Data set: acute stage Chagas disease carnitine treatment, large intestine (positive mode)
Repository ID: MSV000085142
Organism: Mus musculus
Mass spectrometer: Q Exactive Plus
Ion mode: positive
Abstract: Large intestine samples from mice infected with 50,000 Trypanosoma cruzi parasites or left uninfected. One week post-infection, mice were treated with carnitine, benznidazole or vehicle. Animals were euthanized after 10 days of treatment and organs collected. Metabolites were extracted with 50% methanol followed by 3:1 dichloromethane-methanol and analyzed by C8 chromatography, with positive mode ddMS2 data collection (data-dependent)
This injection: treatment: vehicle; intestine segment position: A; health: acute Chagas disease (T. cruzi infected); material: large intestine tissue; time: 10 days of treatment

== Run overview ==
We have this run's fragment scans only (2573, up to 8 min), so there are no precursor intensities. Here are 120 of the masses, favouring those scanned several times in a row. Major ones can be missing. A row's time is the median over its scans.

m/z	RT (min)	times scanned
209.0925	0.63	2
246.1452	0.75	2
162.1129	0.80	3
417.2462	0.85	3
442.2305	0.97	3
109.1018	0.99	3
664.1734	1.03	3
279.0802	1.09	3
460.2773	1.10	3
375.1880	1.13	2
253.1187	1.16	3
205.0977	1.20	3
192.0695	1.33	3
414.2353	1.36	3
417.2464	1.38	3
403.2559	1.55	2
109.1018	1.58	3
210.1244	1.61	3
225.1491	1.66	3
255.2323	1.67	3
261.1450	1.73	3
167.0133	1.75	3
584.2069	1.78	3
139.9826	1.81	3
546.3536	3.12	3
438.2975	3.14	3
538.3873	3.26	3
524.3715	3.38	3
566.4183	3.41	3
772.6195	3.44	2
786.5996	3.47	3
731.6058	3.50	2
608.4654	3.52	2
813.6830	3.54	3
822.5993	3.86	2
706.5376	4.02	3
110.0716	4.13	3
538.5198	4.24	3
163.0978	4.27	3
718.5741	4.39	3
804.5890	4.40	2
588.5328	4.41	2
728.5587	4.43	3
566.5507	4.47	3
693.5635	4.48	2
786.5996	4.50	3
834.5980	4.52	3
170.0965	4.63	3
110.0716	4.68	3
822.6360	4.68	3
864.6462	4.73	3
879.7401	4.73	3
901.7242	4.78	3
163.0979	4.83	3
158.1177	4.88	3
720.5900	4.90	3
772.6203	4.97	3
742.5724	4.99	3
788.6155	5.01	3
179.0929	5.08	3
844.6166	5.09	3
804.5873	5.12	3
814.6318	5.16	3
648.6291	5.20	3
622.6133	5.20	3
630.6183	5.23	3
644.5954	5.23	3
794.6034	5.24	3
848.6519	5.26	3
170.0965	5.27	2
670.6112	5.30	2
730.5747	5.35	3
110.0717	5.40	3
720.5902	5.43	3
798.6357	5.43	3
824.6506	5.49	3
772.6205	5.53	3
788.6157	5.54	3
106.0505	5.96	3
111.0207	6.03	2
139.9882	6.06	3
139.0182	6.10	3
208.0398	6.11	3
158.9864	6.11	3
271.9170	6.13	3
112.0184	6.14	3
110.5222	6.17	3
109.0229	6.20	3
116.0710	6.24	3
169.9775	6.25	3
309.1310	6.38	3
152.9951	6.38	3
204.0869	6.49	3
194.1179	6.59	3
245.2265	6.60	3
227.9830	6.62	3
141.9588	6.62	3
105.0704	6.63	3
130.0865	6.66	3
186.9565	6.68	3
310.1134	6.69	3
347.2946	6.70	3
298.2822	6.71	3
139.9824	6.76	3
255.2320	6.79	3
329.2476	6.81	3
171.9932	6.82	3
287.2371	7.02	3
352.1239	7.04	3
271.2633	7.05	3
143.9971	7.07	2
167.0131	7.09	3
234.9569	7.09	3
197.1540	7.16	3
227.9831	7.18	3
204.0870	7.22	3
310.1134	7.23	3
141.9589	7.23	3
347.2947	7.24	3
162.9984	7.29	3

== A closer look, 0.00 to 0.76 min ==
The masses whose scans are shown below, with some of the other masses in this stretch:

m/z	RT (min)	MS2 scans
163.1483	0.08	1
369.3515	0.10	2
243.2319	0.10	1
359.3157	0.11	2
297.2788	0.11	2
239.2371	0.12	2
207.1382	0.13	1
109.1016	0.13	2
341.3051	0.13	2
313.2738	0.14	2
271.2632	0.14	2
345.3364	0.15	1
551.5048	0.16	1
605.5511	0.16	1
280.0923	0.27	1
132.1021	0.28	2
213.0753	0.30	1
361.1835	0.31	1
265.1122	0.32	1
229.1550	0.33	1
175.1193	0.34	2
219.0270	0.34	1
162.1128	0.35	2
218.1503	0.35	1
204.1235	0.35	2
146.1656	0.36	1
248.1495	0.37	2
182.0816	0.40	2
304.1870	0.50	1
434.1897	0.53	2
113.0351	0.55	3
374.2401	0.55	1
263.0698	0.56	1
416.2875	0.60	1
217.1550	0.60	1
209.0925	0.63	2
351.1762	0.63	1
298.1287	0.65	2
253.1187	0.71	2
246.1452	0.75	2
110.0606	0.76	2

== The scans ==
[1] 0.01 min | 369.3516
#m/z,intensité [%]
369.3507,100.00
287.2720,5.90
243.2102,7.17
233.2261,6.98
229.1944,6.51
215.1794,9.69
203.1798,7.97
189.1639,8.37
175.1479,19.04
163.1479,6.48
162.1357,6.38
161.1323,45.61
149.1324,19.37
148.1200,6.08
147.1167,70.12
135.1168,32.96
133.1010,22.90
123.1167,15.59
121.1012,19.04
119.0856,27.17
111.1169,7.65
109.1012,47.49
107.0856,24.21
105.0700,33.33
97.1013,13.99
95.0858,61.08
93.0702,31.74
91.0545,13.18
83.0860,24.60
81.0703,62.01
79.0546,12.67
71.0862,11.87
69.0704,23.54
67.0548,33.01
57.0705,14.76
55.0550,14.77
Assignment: The ion is C27H45+.
Peaks: m/z 55.0550 C4H7+ | m/z 57.0705 C4H9+ | m/z 67.0548 C5H7+ | m/z 69.0704 C5H9+ | m/z 71.0862 C5H11+ | m/z 79.0546 C6H7+ | m/z 81.0703 C6H9+ | m/z 83.0860 C6H11+ | m/z 91.0545 C7H7+ | m/z 93.0702 C7H9+ | m/z 95.0858 C7H11+ | m/z 97.1013 C7H13+ | m/z 105.0700 C8H9+ | m/z 107.0856 C8H11+ | m/z 109.1012 C8H13+ | m/z 111.1169 C8H15+ | m/z 119.0856 C9H11+ | m/z 121.1012 C9H13+ | m/z 123.1167 C9H15+ | m/z 133.1010 C10H13+ | m/z 135.1168 C10H15+ | m/z 147.1167 C11H15+ | m/z 149.1324 C11H17+ | m/z 161.1323 C12H17+ | m/z 163.1479 C12H19+ | m/z 175.1479 C13H19+ | m/z 189.1639 C14H21+ | m/z 203.1798 C15H23+ | m/z 215.1794 C16H23+ | m/z 229.1944 C17H25+ | m/z 233.2261 C17H29+ | m/z 243.2102 C18H27+ | m/z 369.3507 C27H45+ (precursor)

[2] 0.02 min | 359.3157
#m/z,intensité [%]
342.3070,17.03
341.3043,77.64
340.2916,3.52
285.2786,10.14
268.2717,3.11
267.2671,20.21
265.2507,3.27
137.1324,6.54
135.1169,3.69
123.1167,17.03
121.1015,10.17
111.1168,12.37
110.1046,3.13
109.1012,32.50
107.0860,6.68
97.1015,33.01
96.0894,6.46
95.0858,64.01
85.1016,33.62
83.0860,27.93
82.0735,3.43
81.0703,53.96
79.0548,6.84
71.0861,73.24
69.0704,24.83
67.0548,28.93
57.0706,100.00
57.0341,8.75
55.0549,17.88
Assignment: C21H43O4+; most likely C21H42O4 as [M+H]+. No structure assigned.
Peaks: m/z 55.0549 C4H7+ | m/z 57.0341 C3H5O+ | m/z 57.0706 C4H9+ | m/z 67.0548 C5H7+ | m/z 69.0704 C5H9+ | m/z 71.0861 C5H11+ | m/z 79.0548 C6H7+ | m/z 81.0703 C6H9+ | m/z 83.0860 C6H11+ | m/z 85.1016 C6H13+ | m/z 95.0858 C7H11+ | m/z 97.1015 C7H13+ | m/z 107.0860 C8H11+ | m/z 109.1012 C8H13+ | m/z 111.1168 C8H15+ | m/z 121.1015 C9H13+ | m/z 123.1167 C9H15+ | m/z 137.1324 C10H17+ | m/z 285.2786 C18H37O2+ loss of C3H6O2 | m/z 341.3043 C21H41O3+ loss of H2O

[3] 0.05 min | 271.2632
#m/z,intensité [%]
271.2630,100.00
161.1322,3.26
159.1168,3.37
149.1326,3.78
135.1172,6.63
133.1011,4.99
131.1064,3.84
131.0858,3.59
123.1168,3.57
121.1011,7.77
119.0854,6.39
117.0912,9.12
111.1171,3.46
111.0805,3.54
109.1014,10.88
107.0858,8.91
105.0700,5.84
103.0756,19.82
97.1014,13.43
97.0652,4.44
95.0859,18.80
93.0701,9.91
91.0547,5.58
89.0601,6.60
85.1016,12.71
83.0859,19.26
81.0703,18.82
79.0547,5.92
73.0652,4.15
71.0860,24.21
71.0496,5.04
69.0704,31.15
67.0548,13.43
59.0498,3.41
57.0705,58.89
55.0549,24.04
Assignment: C17H35O2+; most likely C17H34O2 as [M+H]+. No structure assigned. Likely class: Fatty Acyls.
Peaks: m/z 55.0549 C4H7+ | m/z 57.0705 C4H9+ | m/z 59.0498 C3H7O+ | m/z 67.0548 C5H7+ | m/z 69.0704 C5H9+ | m/z 71.0496 C4H7O+ | m/z 71.0860 C5H11+ | m/z 73.0652 C4H9O+ | m/z 79.0547 C6H7+ | m/z 81.0703 C6H9+ | m/z 83.0859 C6H11+ | m/z 85.1016 C6H13+ | m/z 93.0701 C7H9+ | m/z 95.0859 C7H11+ | m/z 97.0652 C6H9O+ | m/z 97.1014 C7H13+ | m/z 103.0756 C5H11O2+ | m/z 107.0858 C8H11+ | m/z 109.1014 C8H13+ | m/z 111.0805 C7H11O+ | m/z 111.1171 C8H15+ | m/z 117.0912 C6H13O2+ | m/z 121.1011 C9H13+ | m/z 123.1168 C9H15+ | m/z 131.1064 C7H15O2+ | m/z 135.1172 C10H15+ | m/z 149.1326 C11H17+ | m/z 271.2630 C17H35O2+ (precursor)
Structure candidates for C17H34O2 [M+H]+, most likely first: Methyl hexadecanoate, CCCCCCCCCCCCCCCC(=O)OC: 0.19 | none of these: 0.81

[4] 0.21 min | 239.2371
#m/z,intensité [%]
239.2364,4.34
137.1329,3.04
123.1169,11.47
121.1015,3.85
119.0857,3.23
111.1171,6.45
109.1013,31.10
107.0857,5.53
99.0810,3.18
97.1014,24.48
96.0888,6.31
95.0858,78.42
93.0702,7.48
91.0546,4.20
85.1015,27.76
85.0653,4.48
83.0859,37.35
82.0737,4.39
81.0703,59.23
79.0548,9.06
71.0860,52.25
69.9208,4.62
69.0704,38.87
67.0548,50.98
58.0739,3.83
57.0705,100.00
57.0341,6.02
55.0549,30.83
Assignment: The ion is C16H31O+.
Peaks: m/z 55.0549 C4H7+ | m/z 57.0341 C3H5O+ | m/z 57.0705 C4H9+ | m/z 67.0548 C5H7+ | m/z 69.0704 C5H9+ | m/z 71.0860 C5H11+ | m/z 79.0548 C6H7+ | m/z 81.0703 C6H9+ | m/z 83.0859 C6H11+ | m/z 85.0653 C5H9O+ | m/z 85.1015 C6H13+ | m/z 93.0702 C7H9+ | m/z 95.0858 C7H11+ | m/z 97.1014 C7H13+ | m/z 107.0857 C8H11+ | m/z 109.1013 C8H13+ | m/z 111.1171 C8H15+ | m/z 123.1169 C9H15+ | m/z 239.2364 C16H31O+ (precursor)

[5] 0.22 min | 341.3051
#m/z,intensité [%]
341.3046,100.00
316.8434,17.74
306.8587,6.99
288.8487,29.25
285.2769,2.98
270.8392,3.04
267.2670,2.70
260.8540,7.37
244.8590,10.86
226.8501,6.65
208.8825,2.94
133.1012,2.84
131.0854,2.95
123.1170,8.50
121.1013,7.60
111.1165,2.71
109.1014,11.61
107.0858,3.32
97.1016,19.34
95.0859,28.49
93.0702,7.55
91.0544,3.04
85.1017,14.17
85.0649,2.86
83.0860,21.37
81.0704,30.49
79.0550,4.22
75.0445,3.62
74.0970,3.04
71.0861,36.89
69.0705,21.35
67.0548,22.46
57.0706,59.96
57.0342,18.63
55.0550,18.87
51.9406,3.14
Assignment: The ion is C21H41O3+. Possibly formed in the source.
Peaks: m/z 55.0550 C4H7+ | m/z 57.0342 C3H5O+ | m/z 57.0706 C4H9+ | m/z 67.0548 C5H7+ | m/z 69.0705 C5H9+ | m/z 71.0861 C5H11+ | m/z 75.0445 C3H7O2+ | m/z 79.0550 C6H7+ | m/z 81.0704 C6H9+ | m/z 83.0860 C6H11+ | m/z 85.0649 C5H9O+ | m/z 85.1017 C6H13+ | m/z 91.0544 C7H7+ | m/z 93.0702 C7H9+ | m/z 95.0859 C7H11+ | m/z 97.1016 C7H13+ | m/z 107.0858 C8H11+ | m/z 109.1014 C8H13+ | m/z 111.1165 C8H15+ | m/z 121.1013 C9H13+ | m/z 123.1170 C9H15+ | m/z 131.0854 C10H11+ | m/z 133.1012 C10H13+ | m/z 341.3046 C21H41O3+ (precursor)

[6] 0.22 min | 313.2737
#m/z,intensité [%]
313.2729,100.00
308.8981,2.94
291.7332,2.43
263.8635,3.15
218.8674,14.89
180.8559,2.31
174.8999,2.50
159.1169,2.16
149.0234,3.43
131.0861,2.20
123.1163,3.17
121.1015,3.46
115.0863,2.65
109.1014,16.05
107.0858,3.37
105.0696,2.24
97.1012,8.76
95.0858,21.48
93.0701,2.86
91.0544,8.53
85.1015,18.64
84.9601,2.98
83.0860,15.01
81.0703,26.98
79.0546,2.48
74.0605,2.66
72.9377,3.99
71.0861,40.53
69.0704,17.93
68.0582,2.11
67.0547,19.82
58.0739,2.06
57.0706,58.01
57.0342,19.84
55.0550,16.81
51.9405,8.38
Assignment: The ion is C19H37O3+.
Peaks: m/z 55.0550 C4H7+ | m/z 57.0342 C3H5O+ | m/z 57.0706 C4H9+ | m/z 67.0547 C5H7+ | m/z 69.0704 C5H9+ | m/z 71.0861 C5H11+ | m/z 79.0546 C6H7+ | m/z 81.0703 C6H9+ | m/z 83.0860 C6H11+ | m/z 85.1015 C6H13+ | m/z 91.0544 C7H7+ | m/z 93.0701 C7H9+ | m/z 95.0858 C7H11+ | m/z 97.1012 C7H13+ | m/z 107.0858 C8H11+ | m/z 109.1014 C8H13+ | m/z 121.1015 C9H13+ | m/z 123.1163 C9H15+ | m/z 313.2729 C19H37O3+ (precursor)

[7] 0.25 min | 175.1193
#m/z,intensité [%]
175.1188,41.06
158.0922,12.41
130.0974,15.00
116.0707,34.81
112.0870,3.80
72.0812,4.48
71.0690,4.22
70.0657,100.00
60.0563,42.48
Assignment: Neutral formula C6H14N4O2 ([M+H]+); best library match Arginine, SMILES C(CNC(=N)N)CC(N)C(=O)O.
Peaks: m/z 70.0657 C4H8N+ | m/z 72.0812 C4H10N+ | m/z 112.0870 C5H10N3+ loss of CH5NO2 | m/z 116.0707 C5H10NO2+ loss of CH5N3 | m/z 130.0974 C5H12N3O+ loss of CH3NO | m/z 158.0922 C6H12N3O2+ loss of NH3 | m/z 175.1188 C6H15N4O2+ (precursor)

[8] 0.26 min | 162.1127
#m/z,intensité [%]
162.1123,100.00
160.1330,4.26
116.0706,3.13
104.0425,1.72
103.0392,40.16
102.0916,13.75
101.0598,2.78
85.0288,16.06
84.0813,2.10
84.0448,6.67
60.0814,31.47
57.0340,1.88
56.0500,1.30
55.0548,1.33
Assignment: The ion is C7H16NO3+. Likely class: Organonitrogen compounds.
Peaks: m/z 57.0340 C3H5O+ | m/z 60.0814 C3H10N+ | m/z 84.0448 C4H6NO+ | m/z 84.0813 C5H10N+ loss of C2H6O3 | m/z 85.0288 C4H5O2+ | m/z 101.0598 C5H9O2+ loss of C2H7NO | m/z 102.0916 C5H12NO+ loss of C2H4O2 | m/z 103.0392 C4H7O3+ loss of C3H9N | m/z 116.0706 C5H10NO2+ loss of C2H6O | m/z 162.1123 C7H16NO3+ (precursor)

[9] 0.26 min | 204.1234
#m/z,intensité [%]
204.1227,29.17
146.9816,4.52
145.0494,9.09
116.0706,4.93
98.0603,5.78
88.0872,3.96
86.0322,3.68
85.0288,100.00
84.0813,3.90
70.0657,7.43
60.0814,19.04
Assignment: The ion is C9H18NO4+.
Peaks: m/z 60.0814 C3H10N+ | m/z 70.0657 C4H8N+ | m/z 85.0288 C4H5O2+ | m/z 98.0603 C5H8NO+ | m/z 116.0706 C5H10NO2+ loss of C4H8O2 | m/z 145.0494 C6H9O4+ loss of C3H9N | m/z 204.1227 C9H18NO4+ (precursor)

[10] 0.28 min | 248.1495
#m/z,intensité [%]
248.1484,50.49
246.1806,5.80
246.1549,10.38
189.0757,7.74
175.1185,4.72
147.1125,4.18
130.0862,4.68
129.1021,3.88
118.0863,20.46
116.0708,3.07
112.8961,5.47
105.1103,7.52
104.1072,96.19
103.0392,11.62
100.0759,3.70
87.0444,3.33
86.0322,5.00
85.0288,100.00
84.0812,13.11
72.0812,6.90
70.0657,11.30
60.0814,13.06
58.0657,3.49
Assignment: acylcarnitine; CAR 4:0;O; C11H21NO5; [M+H]+.
Peaks: m/z 60.0814 C3H10N+ | m/z 70.0657 C4H8N+ | m/z 72.0812 C4H10N+ | m/z 84.0812 C5H10N+ | m/z 85.0288 C4H5O2+ | m/z 103.0392 C4H7O3+ | m/z 104.1072 C5H14NO+ | m/z 118.0863 C5H12NO2+ | m/z 130.0862 C6H12NO2+ | m/z 189.0757 C8H13O5+ loss of C3H9N | m/z 248.1484 C11H22NO5+ (precursor)

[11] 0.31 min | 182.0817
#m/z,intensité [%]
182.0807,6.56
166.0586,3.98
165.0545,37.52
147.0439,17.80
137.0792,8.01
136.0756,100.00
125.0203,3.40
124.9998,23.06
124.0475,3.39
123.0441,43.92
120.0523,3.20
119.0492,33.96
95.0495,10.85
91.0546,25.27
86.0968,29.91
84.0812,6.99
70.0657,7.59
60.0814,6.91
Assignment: The ion is C9H12NO3+.
Peaks: m/z 70.0657 C4H8N+ | m/z 84.0812 C5H10N+ loss of C4H2O3 | m/z 91.0546 C7H7+ loss of C2H5NO3 | m/z 95.0495 C6H7O+ loss of C3H5NO2 | m/z 119.0492 C8H7O+ loss of CH5NO2 | m/z 123.0441 C7H7O2+ loss of C2H5NO | m/z 136.0756 C8H10NO+ loss of CH2O2 | m/z 147.0439 C9H7O2+ loss of H2O + NH3 | m/z 165.0545 C9H9O3+ loss of NH3 | m/z 182.0807 C9H12NO3+ (precursor)

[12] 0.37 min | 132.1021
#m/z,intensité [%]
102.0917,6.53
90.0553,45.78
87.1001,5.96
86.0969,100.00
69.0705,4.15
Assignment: The ion is C6H14NO2+.
Peaks: m/z 69.0705 C5H9+ loss of CH5NO2 | m/z 86.0969 C5H12N+ loss of CH2O2 | m/z 90.0553 C3H8NO2+ loss of C3H6 | m/z 102.0917 C5H12NO+ loss of CH2O

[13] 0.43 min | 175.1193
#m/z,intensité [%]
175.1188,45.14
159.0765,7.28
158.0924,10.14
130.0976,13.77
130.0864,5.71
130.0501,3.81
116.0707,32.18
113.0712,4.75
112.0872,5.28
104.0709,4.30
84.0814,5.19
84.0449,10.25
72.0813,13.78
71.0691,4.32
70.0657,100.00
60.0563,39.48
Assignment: C6H14N4O2, seen as [M+H]+. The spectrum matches Arginine, C(CNC(=N)N)CC(N)C(=O)O (MSI level 2).
Peaks: m/z 70.0657 C4H8N+ | m/z 72.0813 C4H10N+ | m/z 112.0872 C5H10N3+ loss of CH5NO2 | m/z 116.0707 C5H10NO2+ loss of CH5N3 | m/z 130.0976 C5H12N3O+ loss of CH3NO | m/z 158.0924 C6H12N3O2+ loss of NH3 | m/z 175.1188 C6H15N4O2+ (precursor)

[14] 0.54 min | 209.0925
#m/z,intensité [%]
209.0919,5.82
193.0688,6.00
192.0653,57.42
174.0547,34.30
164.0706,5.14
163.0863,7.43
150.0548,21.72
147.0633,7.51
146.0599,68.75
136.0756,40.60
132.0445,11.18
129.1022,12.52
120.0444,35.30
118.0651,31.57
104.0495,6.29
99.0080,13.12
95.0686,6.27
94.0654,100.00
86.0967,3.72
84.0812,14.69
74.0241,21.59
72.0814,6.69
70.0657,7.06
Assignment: Putatively Kynurenine (C10H12N2O3, [M+H]+): Nc1ccccc1C(=O)CC(N)C(=O)O.
Peaks: m/z 74.0241 C2H4NO2+ | m/z 94.0654 C6H8N+ | m/z 99.0080 C4H3O3+ | m/z 104.0495 C7H6N+ | m/z 118.0651 C8H8N+ loss of C2H5NO3 | m/z 120.0444 C7H6NO+ loss of C3H7NO2 | m/z 132.0445 C8H6NO+ loss of C2H7NO2 | m/z 136.0756 C8H10NO+ loss of C2H3NO2 | m/z 146.0599 C9H8NO+ loss of CH5NO2 | m/z 150.0548 C8H8NO2+ loss of C2H5NO | m/z 163.0863 C9H11N2O+ loss of CH2O2 | m/z 164.0706 C9H10NO2+ loss of CH3NO | m/z 174.0547 C10H8NO2+ loss of H2O + NH3 | m/z 192.0653 C10H10NO3+ loss of NH3 | m/z 209.0919 C10H13N2O3+ (precursor)

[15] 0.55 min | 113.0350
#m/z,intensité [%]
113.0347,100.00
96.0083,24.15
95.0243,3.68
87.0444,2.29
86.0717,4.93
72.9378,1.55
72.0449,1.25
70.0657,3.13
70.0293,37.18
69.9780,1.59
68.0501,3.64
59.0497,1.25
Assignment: [M+H]+, C4H4N2O2, c1cc(=O)[nH]c(=O)[nH]1, Uracil [level 2].
Peaks: m/z 70.0293 C3H4NO+ loss of HNCO | m/z 95.0243 C4H3N2O+ loss of H2O | m/z 96.0083 C4H2NO2+ loss of NH3 | m/z 113.0347 C4H5N2O2+ (precursor)

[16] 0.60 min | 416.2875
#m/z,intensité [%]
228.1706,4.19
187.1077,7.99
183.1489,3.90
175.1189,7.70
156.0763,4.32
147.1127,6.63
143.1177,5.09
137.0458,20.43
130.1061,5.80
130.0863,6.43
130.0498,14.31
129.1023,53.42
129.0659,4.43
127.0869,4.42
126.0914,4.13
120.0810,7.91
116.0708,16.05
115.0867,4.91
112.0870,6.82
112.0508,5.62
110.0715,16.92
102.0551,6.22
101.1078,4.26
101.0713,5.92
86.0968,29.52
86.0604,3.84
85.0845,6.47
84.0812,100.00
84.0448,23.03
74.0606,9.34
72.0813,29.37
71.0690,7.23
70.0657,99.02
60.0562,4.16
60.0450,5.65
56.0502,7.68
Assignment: Low-mass fragments fit 147.1127 C6H15N2O2+, 130.0498 C5H8NO3+, 120.0810 C8H10N+, 116.0708 C5H10NO2+, 112.0870 C5H10N3+, 102.0551 C4H8NO2+, 101.0713 C4H9N2O+, 86.0968 C5H12N+, 84.0812 C5H10N+, 84.0448 C4H6NO+, 74.0606 C3H8NO+, 72.0813 C4H10N+, 70.0657 C4H8N+, 60.0450 C2H6NO+, 56.0502 C3H6N+. Candidate ion formulas, none certain: C19H38N5O5+ 0.11.

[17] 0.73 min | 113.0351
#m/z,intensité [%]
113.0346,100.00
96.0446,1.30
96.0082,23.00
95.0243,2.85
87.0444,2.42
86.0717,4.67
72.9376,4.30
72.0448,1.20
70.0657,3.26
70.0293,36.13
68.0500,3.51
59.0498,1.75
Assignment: Putatively Uracil (C4H4N2O2, [M+H]+): O=c1cc[nH]c(=O)[nH]1.
Peaks: m/z 70.0293 C3H4NO+ loss of HNCO | m/z 95.0243 C4H3N2O+ loss of H2O | m/z 96.0082 C4H2NO2+ loss of NH3 | m/z 113.0346 C4H5N2O2+ (precursor)

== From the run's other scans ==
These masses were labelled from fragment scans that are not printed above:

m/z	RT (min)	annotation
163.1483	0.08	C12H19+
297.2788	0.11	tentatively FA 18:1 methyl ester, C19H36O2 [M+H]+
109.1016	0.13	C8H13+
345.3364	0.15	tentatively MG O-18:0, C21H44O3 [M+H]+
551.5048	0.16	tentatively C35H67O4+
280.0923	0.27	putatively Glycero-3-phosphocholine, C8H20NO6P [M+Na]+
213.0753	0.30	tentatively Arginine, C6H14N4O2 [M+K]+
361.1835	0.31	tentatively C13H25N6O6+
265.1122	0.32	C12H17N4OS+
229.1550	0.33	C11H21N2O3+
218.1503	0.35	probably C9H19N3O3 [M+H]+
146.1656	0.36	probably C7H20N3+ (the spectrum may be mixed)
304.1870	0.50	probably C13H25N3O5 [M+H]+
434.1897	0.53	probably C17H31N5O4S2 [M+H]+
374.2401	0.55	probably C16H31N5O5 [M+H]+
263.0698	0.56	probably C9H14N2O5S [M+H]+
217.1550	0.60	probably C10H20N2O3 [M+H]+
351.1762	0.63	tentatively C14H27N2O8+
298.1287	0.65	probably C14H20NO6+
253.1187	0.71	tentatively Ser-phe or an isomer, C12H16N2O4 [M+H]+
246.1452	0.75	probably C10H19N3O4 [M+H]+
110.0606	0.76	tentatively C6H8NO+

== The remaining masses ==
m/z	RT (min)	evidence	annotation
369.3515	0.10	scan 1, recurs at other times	C27H45+ (perhaps background, or a peak's tail)
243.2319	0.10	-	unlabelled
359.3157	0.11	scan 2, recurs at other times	probably C21H42O4 [M+H]+ (perhaps background, or a peak's tail)
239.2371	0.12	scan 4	C16H31O+
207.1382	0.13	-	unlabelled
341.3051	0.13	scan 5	C21H41O3+
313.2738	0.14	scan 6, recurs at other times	C19H37O3+ (perhaps background, or a peak's tail)
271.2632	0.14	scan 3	probably C17H34O2 [M+H]+
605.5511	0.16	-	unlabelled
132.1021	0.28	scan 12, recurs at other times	C6H14NO2+ (perhaps background, or a peak's tail)
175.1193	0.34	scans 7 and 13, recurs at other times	putatively Arginine, C6H14N4O2 [M+H]+ (perhaps background, or a peak's tail)
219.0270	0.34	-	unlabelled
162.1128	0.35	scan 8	C7H16NO3+
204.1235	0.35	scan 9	C9H18NO4+
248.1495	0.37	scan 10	CAR 4:0;O, C11H21NO5 [M+H]+
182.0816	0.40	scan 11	C9H12NO3+
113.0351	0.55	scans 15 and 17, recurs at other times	putatively Uracil, C4H4N2O2 [M+H]+ (perhaps background, or a peak's tail)
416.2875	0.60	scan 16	unlabelled
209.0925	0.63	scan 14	putatively Kynurenine, C10H12N2O3 [M+H]+